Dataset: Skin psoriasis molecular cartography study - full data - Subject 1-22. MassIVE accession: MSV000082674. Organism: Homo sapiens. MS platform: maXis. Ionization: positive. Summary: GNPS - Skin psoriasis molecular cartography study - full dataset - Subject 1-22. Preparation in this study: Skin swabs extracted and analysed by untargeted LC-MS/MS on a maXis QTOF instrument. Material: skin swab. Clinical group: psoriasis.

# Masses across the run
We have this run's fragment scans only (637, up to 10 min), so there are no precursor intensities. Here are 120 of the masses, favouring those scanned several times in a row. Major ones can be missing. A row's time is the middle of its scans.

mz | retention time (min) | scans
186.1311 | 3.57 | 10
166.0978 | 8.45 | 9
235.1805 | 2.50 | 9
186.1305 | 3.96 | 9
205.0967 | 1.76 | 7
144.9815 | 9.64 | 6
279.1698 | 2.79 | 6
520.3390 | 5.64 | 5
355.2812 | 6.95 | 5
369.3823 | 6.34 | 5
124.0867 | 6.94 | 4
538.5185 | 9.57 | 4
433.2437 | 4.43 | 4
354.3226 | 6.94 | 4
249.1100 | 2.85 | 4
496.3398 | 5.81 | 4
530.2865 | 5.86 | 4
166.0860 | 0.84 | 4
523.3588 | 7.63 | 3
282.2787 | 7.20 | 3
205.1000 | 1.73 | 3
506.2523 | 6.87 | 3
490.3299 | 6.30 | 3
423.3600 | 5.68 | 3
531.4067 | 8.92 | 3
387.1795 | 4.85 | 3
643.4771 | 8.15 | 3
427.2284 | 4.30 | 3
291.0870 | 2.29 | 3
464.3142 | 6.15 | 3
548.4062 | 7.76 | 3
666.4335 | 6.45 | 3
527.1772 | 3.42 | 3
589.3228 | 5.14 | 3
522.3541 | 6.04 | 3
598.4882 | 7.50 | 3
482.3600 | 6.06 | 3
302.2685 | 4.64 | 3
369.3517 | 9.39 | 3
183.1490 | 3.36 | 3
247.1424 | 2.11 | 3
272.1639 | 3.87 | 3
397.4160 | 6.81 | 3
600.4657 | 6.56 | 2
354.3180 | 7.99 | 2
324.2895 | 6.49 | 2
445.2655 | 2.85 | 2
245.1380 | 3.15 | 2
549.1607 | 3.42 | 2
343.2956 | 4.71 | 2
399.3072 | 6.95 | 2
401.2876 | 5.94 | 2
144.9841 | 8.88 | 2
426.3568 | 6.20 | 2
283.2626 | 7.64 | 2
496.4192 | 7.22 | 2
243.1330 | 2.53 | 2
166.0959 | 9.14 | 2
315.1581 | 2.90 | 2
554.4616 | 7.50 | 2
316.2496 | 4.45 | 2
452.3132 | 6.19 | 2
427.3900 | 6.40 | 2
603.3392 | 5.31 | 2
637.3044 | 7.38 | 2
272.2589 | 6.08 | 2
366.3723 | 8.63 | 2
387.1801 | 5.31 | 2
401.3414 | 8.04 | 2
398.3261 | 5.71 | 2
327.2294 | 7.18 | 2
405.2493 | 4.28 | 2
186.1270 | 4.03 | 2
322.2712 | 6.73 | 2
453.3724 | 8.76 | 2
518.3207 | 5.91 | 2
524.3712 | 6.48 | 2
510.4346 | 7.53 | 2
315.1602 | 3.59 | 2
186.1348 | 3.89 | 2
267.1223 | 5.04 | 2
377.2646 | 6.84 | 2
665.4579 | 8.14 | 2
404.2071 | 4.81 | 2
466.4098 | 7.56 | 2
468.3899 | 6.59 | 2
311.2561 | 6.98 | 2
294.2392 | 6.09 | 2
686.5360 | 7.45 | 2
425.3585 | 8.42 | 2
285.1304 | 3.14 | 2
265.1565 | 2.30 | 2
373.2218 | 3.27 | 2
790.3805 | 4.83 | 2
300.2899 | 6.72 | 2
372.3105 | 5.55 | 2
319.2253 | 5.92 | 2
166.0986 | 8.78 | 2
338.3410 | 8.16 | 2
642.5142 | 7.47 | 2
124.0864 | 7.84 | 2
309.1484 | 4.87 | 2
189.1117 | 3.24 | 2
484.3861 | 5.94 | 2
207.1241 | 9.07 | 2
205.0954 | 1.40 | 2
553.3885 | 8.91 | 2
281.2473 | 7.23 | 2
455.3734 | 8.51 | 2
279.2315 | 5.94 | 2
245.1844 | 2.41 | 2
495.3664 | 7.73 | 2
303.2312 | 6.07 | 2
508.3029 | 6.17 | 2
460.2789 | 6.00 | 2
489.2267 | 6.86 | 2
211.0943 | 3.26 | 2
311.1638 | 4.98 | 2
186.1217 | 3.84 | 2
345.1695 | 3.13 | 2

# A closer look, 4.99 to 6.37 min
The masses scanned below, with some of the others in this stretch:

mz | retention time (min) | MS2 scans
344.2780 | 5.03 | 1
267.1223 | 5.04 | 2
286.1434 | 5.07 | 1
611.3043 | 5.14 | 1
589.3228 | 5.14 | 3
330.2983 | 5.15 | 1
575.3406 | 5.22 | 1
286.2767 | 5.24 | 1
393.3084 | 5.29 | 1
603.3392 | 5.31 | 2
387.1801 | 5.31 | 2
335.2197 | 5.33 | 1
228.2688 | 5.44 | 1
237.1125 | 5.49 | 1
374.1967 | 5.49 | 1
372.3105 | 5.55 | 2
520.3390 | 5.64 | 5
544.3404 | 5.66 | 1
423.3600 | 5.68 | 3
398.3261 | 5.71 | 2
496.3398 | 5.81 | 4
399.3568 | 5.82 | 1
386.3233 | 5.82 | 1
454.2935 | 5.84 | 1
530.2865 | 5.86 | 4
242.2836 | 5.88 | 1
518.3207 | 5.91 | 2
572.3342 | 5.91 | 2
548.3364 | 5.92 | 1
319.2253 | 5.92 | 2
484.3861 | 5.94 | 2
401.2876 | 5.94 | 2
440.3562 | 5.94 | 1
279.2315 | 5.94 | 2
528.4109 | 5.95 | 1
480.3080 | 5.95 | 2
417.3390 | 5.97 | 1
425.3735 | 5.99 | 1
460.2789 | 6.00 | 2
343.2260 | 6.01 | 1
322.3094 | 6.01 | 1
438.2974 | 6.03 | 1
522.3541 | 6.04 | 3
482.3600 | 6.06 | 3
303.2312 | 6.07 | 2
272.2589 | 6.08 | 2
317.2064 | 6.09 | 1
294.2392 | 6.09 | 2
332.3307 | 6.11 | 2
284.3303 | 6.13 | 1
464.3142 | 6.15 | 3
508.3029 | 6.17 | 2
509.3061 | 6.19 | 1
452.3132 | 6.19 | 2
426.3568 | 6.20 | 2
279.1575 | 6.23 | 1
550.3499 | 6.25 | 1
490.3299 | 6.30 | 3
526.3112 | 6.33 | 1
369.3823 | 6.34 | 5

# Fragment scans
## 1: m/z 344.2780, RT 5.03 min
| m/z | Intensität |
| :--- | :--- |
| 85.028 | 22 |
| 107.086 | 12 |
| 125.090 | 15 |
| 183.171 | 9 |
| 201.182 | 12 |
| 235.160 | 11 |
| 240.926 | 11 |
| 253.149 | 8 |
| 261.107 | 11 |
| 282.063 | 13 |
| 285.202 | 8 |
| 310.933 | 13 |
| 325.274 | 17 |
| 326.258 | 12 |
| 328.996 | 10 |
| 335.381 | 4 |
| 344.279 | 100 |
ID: Tentative composition C19H38NO4+. A better scan would help confirm this.

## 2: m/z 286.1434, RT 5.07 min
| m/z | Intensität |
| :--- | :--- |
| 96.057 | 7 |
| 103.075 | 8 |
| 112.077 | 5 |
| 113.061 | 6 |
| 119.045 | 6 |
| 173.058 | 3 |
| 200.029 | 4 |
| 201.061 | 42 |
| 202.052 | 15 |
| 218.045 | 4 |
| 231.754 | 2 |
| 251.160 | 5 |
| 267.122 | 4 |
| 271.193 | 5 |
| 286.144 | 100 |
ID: Ion formula C17H20NO3+; adduct and structure open. A better scan would help confirm this.

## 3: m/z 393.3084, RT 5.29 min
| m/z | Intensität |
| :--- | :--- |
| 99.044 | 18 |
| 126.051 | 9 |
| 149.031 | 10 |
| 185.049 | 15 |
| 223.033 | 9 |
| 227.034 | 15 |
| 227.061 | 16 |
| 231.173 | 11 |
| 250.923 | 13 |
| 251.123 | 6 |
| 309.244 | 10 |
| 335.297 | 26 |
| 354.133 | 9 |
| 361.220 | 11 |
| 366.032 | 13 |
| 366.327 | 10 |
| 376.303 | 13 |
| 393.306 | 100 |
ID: Tentative composition C21H42N2NaO3+. A better scan would help confirm this.

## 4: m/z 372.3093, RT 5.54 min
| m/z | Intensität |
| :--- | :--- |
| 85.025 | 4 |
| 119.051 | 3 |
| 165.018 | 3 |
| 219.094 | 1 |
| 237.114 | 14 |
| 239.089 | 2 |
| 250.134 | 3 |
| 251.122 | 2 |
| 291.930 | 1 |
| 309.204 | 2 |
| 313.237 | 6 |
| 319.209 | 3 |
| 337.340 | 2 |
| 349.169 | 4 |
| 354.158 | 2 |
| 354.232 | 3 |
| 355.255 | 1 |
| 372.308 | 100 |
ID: Tentative composition C21H42NO4+. A better scan would help confirm this.

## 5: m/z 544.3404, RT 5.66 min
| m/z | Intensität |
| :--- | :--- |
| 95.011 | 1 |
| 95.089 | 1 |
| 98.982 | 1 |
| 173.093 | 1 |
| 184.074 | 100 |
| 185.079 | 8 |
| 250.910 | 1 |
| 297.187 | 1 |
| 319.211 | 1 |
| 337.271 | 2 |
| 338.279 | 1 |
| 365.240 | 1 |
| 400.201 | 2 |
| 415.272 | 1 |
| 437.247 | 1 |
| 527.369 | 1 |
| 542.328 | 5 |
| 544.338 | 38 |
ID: A weak lead: LPC 20:4, C28H50NO7P, [M+H]+.

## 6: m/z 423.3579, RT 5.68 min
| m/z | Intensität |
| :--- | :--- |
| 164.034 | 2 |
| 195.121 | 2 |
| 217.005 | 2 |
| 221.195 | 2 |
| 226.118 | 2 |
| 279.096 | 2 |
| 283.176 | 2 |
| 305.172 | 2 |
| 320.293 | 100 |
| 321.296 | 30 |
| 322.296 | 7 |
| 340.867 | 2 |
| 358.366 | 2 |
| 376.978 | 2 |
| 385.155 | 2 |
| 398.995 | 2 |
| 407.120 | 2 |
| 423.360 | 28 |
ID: Tentative composition C25H47N2O3+. A better scan would help confirm this.
Ranked candidates for C25H46N2O3 [M+H]+:
  0.28 CCCCCC=CCC=CCCCCCCCC(=O)NCCC[N+](C)(C)CC(=O)[O-]
  0.72 not listed

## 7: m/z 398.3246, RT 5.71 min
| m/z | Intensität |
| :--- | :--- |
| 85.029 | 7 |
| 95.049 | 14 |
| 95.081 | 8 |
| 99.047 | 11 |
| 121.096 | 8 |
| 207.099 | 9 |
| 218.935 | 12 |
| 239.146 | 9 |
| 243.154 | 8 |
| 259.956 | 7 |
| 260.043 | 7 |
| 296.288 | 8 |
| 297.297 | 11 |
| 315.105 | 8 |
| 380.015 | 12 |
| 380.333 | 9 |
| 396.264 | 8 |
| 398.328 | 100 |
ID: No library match. No confident formula. Fragments with one fitting formula: 121.096 C4H13N2O2+, 85.029 C4H5O2+.

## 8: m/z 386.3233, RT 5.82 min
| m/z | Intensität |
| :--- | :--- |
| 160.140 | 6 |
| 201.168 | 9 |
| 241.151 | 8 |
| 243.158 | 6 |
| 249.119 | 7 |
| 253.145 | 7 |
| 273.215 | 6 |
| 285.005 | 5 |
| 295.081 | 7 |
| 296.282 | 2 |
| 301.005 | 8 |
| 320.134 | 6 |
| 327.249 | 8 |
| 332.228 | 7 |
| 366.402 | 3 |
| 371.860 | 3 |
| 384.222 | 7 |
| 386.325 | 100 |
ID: Tentative composition C22H44NO4+. A better scan would help confirm this.

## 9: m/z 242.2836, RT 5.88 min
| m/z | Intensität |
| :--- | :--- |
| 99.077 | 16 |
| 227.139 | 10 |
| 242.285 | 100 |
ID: Tentative composition C16H36N+. A better scan would help confirm this.

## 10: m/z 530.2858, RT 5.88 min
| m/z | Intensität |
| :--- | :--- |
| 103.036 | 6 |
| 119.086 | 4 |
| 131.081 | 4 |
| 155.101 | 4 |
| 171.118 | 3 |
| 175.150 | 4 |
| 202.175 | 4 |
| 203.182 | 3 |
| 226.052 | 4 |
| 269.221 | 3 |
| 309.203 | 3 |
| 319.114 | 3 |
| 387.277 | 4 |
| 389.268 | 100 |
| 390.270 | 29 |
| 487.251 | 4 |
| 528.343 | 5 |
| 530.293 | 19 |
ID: Tentative composition C26H45NO8P+. A better scan would help confirm this.

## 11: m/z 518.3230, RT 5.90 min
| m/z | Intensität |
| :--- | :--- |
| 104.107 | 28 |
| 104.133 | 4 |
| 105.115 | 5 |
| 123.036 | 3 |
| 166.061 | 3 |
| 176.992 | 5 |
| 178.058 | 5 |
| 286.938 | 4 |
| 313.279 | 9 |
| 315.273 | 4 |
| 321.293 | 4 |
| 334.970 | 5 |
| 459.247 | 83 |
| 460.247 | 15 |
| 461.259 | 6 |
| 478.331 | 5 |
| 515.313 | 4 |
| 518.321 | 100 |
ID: Probably LPC 16:0, C24H50NO7P, as [M+Na]+. A better scan would help confirm this.

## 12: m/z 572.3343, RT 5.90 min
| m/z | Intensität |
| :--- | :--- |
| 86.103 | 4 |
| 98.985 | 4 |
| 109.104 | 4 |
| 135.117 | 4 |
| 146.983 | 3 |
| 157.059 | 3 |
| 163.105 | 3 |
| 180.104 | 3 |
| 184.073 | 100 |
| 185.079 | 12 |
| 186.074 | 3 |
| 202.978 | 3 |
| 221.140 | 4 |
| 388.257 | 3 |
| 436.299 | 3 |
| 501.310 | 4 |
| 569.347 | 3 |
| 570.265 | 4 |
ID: C29H51NO8P+; most likely C29H50NO8P as [M+H]+. No structure assigned. A better scan would help confirm this.

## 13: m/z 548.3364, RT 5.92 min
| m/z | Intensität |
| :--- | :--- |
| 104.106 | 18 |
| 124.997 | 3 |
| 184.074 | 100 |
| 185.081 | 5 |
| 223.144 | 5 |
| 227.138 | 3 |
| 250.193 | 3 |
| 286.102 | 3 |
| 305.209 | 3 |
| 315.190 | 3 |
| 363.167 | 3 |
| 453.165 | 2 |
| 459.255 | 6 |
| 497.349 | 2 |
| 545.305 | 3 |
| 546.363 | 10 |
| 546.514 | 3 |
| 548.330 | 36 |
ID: Tentative composition C27H51NO8P+.

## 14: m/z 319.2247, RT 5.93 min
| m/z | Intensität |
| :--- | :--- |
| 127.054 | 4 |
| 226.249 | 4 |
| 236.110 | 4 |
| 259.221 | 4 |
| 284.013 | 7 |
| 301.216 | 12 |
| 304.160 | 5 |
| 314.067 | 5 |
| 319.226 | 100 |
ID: Tentative composition C20H31O3+. A better scan would help confirm this.

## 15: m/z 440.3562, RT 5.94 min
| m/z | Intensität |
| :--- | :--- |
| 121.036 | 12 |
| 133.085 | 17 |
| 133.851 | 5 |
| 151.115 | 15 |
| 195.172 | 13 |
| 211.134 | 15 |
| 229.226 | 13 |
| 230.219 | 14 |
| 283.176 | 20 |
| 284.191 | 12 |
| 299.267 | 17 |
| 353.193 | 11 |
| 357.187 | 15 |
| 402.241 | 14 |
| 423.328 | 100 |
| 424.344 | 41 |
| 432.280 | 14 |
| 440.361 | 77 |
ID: Ion formula C22H50NO7+; adduct and structure open. A better scan would help confirm this.

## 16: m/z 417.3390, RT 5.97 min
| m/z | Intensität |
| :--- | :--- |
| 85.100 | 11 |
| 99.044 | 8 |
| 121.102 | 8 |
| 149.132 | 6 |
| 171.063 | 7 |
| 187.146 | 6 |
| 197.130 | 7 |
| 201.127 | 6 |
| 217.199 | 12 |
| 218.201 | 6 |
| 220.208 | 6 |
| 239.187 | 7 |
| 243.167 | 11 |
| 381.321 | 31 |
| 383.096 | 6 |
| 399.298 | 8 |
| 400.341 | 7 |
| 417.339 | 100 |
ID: Tentative composition C27H45O3+. A better scan would help confirm this.

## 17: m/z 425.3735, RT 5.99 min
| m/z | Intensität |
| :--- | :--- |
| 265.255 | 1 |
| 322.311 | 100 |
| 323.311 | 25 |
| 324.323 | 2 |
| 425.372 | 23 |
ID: Tentatively CCCCCCCCC=CCCCCCCCC(=O)NCCC[N+](C)(C)CC(=O)[O-] or a related isomer (C25H48N2O3, [M+H]+).

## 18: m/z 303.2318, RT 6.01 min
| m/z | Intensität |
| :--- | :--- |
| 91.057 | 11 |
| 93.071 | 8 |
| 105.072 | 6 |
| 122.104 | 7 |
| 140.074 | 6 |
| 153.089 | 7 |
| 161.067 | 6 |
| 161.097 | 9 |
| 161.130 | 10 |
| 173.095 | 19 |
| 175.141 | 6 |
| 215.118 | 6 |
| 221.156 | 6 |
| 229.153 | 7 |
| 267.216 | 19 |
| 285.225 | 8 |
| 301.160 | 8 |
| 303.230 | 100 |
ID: Ion formula C20H31O2+; adduct and structure open.

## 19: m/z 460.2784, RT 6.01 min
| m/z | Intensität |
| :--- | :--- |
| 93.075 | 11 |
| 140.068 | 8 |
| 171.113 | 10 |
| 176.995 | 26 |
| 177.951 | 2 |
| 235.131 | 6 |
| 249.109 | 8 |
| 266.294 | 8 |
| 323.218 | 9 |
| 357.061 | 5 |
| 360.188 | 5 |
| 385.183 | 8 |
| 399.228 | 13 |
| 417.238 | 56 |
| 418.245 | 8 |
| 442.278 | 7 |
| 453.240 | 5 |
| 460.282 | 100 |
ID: Peaks explained: 417.238 C19H39NaO6P+, 399.228 C19H37NaO5P+, 360.188 C15H32NNaO5P+, 177.951 CH2NNaO6P+, 140.068 C5H11NNaO2+. Probably LPE O-16:1, C21H44NO6P, as [M+Na]+.

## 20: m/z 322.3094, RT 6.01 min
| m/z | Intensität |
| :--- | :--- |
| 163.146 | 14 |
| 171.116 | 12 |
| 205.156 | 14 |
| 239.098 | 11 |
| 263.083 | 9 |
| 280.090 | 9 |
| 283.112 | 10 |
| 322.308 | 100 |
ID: Tentative composition C21H40NO+. This ion alone may not settle the call.

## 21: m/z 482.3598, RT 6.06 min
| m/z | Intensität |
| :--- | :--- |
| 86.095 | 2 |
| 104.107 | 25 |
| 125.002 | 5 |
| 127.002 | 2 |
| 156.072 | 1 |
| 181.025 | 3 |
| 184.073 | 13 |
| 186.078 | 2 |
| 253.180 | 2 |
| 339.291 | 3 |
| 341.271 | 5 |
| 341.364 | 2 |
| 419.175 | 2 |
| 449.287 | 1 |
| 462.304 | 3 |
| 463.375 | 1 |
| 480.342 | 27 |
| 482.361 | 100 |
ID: Ion formula C24H53NO6P+; adduct and structure open. Likely class: Glycerophospholipids.

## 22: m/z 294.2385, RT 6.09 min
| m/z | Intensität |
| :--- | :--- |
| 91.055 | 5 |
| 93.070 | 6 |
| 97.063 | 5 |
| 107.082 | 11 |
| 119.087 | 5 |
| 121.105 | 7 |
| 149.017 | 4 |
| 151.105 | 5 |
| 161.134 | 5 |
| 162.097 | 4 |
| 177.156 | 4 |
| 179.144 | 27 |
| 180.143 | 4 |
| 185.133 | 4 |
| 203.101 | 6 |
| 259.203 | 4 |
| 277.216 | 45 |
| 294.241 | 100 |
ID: C16H33NNaO2+; most likely C16H33NO2 as [M+Na]+. No structure assigned. This ion alone may not settle the call.

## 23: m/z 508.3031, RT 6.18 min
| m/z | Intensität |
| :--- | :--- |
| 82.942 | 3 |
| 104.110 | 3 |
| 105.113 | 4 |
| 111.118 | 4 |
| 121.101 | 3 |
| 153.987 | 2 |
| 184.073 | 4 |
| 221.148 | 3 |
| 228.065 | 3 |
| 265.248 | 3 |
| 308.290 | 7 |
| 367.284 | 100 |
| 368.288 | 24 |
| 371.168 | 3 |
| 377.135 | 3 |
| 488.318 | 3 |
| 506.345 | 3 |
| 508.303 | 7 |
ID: Tentative composition C24H47NO8P+. Likely class: Glycerophospholipids. A better scan would help confirm this.

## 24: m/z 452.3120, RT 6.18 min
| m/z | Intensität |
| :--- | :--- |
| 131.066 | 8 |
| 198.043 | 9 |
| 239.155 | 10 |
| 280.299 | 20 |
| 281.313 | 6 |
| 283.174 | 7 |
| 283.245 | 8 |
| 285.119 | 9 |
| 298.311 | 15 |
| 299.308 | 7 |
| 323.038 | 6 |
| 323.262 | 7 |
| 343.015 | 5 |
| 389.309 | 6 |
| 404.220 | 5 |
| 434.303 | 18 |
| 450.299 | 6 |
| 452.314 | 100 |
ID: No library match. Ranked ion formulas (unconfirmed): C24H42N3O5+, score 0.39. Mass differences fit H2O to 434.303.

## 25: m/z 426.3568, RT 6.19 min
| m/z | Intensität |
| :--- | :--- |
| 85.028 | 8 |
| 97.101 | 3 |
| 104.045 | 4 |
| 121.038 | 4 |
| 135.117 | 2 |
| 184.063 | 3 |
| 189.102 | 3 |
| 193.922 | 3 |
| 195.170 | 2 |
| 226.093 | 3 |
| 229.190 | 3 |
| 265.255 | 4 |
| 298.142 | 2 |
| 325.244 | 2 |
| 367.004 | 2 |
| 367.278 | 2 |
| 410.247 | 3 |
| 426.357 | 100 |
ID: Tentative composition C25H48NO4+.

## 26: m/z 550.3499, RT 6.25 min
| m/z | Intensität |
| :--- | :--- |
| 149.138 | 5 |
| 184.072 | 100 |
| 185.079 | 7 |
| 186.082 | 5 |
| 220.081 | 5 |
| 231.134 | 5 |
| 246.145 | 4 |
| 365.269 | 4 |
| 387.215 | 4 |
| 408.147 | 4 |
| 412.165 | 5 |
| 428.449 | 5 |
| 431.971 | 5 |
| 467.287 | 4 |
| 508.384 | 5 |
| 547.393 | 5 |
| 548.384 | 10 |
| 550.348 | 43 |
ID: C27H53NO8P+; most likely C27H52NO8P as [M+H]+. No structure assigned. Likely class: Glycerophospholipids.

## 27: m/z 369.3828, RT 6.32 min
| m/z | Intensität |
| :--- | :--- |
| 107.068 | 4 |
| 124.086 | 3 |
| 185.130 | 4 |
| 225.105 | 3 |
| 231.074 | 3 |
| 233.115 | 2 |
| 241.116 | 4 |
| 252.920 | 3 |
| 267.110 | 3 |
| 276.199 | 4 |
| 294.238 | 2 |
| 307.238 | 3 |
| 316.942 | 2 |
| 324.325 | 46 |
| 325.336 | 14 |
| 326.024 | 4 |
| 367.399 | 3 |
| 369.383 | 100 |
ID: C23H49N2O+; most likely C23H48N2O as [M+H]+. No structure assigned.
Ranked candidates for C23H48N2O [M+H]+:
  0.32 Stearamidopropyl dimethylamine, CCCCCCCCCCCCCCCCCC(=O)NCCCN(C)C
  0.13 N-[3-(dimethylamino)propyl]-16-methylheptadecanamide, CC(C)CCCCCCCCCCCCCCC(=O)NCCCN(C)C
  0.55 not listed

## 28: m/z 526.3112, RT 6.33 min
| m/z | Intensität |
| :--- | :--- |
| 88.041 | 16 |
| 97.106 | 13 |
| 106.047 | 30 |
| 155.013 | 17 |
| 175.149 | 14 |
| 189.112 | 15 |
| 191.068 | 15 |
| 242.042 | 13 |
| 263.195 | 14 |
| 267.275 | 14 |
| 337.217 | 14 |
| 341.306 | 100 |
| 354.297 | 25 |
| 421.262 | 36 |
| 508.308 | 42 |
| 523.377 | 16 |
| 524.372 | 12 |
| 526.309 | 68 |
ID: Tentative composition C24H49NO9P+. A better scan would help confirm this.

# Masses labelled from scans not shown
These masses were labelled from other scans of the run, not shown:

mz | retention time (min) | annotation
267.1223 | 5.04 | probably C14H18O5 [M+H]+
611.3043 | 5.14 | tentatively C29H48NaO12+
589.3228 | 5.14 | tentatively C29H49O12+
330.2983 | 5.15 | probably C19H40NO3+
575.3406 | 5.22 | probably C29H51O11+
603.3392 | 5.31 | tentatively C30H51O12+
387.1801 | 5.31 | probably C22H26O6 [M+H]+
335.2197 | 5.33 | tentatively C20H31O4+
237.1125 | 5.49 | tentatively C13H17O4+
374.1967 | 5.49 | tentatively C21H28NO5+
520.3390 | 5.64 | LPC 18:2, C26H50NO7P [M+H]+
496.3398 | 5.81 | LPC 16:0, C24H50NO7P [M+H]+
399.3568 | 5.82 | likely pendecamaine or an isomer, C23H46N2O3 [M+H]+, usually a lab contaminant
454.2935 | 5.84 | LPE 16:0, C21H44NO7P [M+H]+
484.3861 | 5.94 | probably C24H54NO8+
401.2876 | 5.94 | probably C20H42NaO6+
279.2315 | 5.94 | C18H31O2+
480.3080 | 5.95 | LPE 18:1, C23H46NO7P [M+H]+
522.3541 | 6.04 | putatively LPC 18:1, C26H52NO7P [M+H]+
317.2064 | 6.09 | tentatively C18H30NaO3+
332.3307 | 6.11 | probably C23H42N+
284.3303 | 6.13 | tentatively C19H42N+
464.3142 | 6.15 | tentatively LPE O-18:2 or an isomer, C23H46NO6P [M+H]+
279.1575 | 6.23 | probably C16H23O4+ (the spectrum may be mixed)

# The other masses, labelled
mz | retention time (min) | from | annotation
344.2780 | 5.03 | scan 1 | tentatively C19H38NO4+
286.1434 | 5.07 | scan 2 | probably C17H20NO3+
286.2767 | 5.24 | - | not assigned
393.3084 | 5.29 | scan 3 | tentatively C21H42N2NaO3+
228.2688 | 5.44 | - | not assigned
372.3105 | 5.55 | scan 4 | tentatively C21H42NO4+
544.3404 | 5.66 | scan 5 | tentatively LPC 20:4, C28H50NO7P [M+H]+
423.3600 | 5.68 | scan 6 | tentatively C25H47N2O3+
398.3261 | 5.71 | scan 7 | not assigned
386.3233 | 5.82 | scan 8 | tentatively C22H44NO4+
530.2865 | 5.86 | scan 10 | tentatively C26H45NO8P+
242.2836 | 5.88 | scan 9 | tentatively C16H36N+
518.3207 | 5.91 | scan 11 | likely LPC 16:0, C24H50NO7P [M+Na]+
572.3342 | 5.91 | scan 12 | probably C29H50NO8P [M+H]+
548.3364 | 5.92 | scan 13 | tentatively C27H51NO8P+
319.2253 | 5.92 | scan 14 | tentatively C20H31O3+
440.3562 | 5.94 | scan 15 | probably C22H50NO7+
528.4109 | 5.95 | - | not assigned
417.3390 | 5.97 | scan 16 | tentatively C27H45O3+
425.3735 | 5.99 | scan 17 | tentatively CCCCCCCCC=CCCCCCCCC(=O)NCCC[N+](C)(C)CC(=O)[O-] or an isomer, C25H48N2O3 [M+H]+, usually a lab contaminant
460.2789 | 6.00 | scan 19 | likely LPE O-16:1, C21H44NO6P [M+Na]+
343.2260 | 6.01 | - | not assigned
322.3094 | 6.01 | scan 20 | tentatively C21H40NO+
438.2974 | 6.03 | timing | probably [M+H]+ of the molecule that gives 460.2789 (likely LPE O-16:1)
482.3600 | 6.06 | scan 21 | C24H53NO6P+
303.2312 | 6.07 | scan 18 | probably C20H31O2+
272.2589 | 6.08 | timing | probably [M+H]+ of the molecule that gives 294.2392 (C16H33NO2)
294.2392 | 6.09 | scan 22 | probably C16H33NO2 [M+Na]+
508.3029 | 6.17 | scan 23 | tentatively C24H47NO8P+
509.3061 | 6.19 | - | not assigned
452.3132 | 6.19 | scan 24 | not assigned
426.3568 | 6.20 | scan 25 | tentatively C25H48NO4+
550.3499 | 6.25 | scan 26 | probably C27H52NO8P [M+H]+
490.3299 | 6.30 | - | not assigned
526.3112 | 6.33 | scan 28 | tentatively C24H49NO9P+
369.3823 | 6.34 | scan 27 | probably C23H48N2O [M+H]+

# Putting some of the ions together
- At 6.00 min, 2 masses probably come from one molecule, likely LPE O-16:1 (C21H44NO6P): 460.2789 [M+Na]+ and 438.2974 [M+H]+.
- At 6.09 min, 2 masses probably come from one molecule, C16H33NO2: 294.2392 [M+Na]+ and 272.2589 [M+H]+.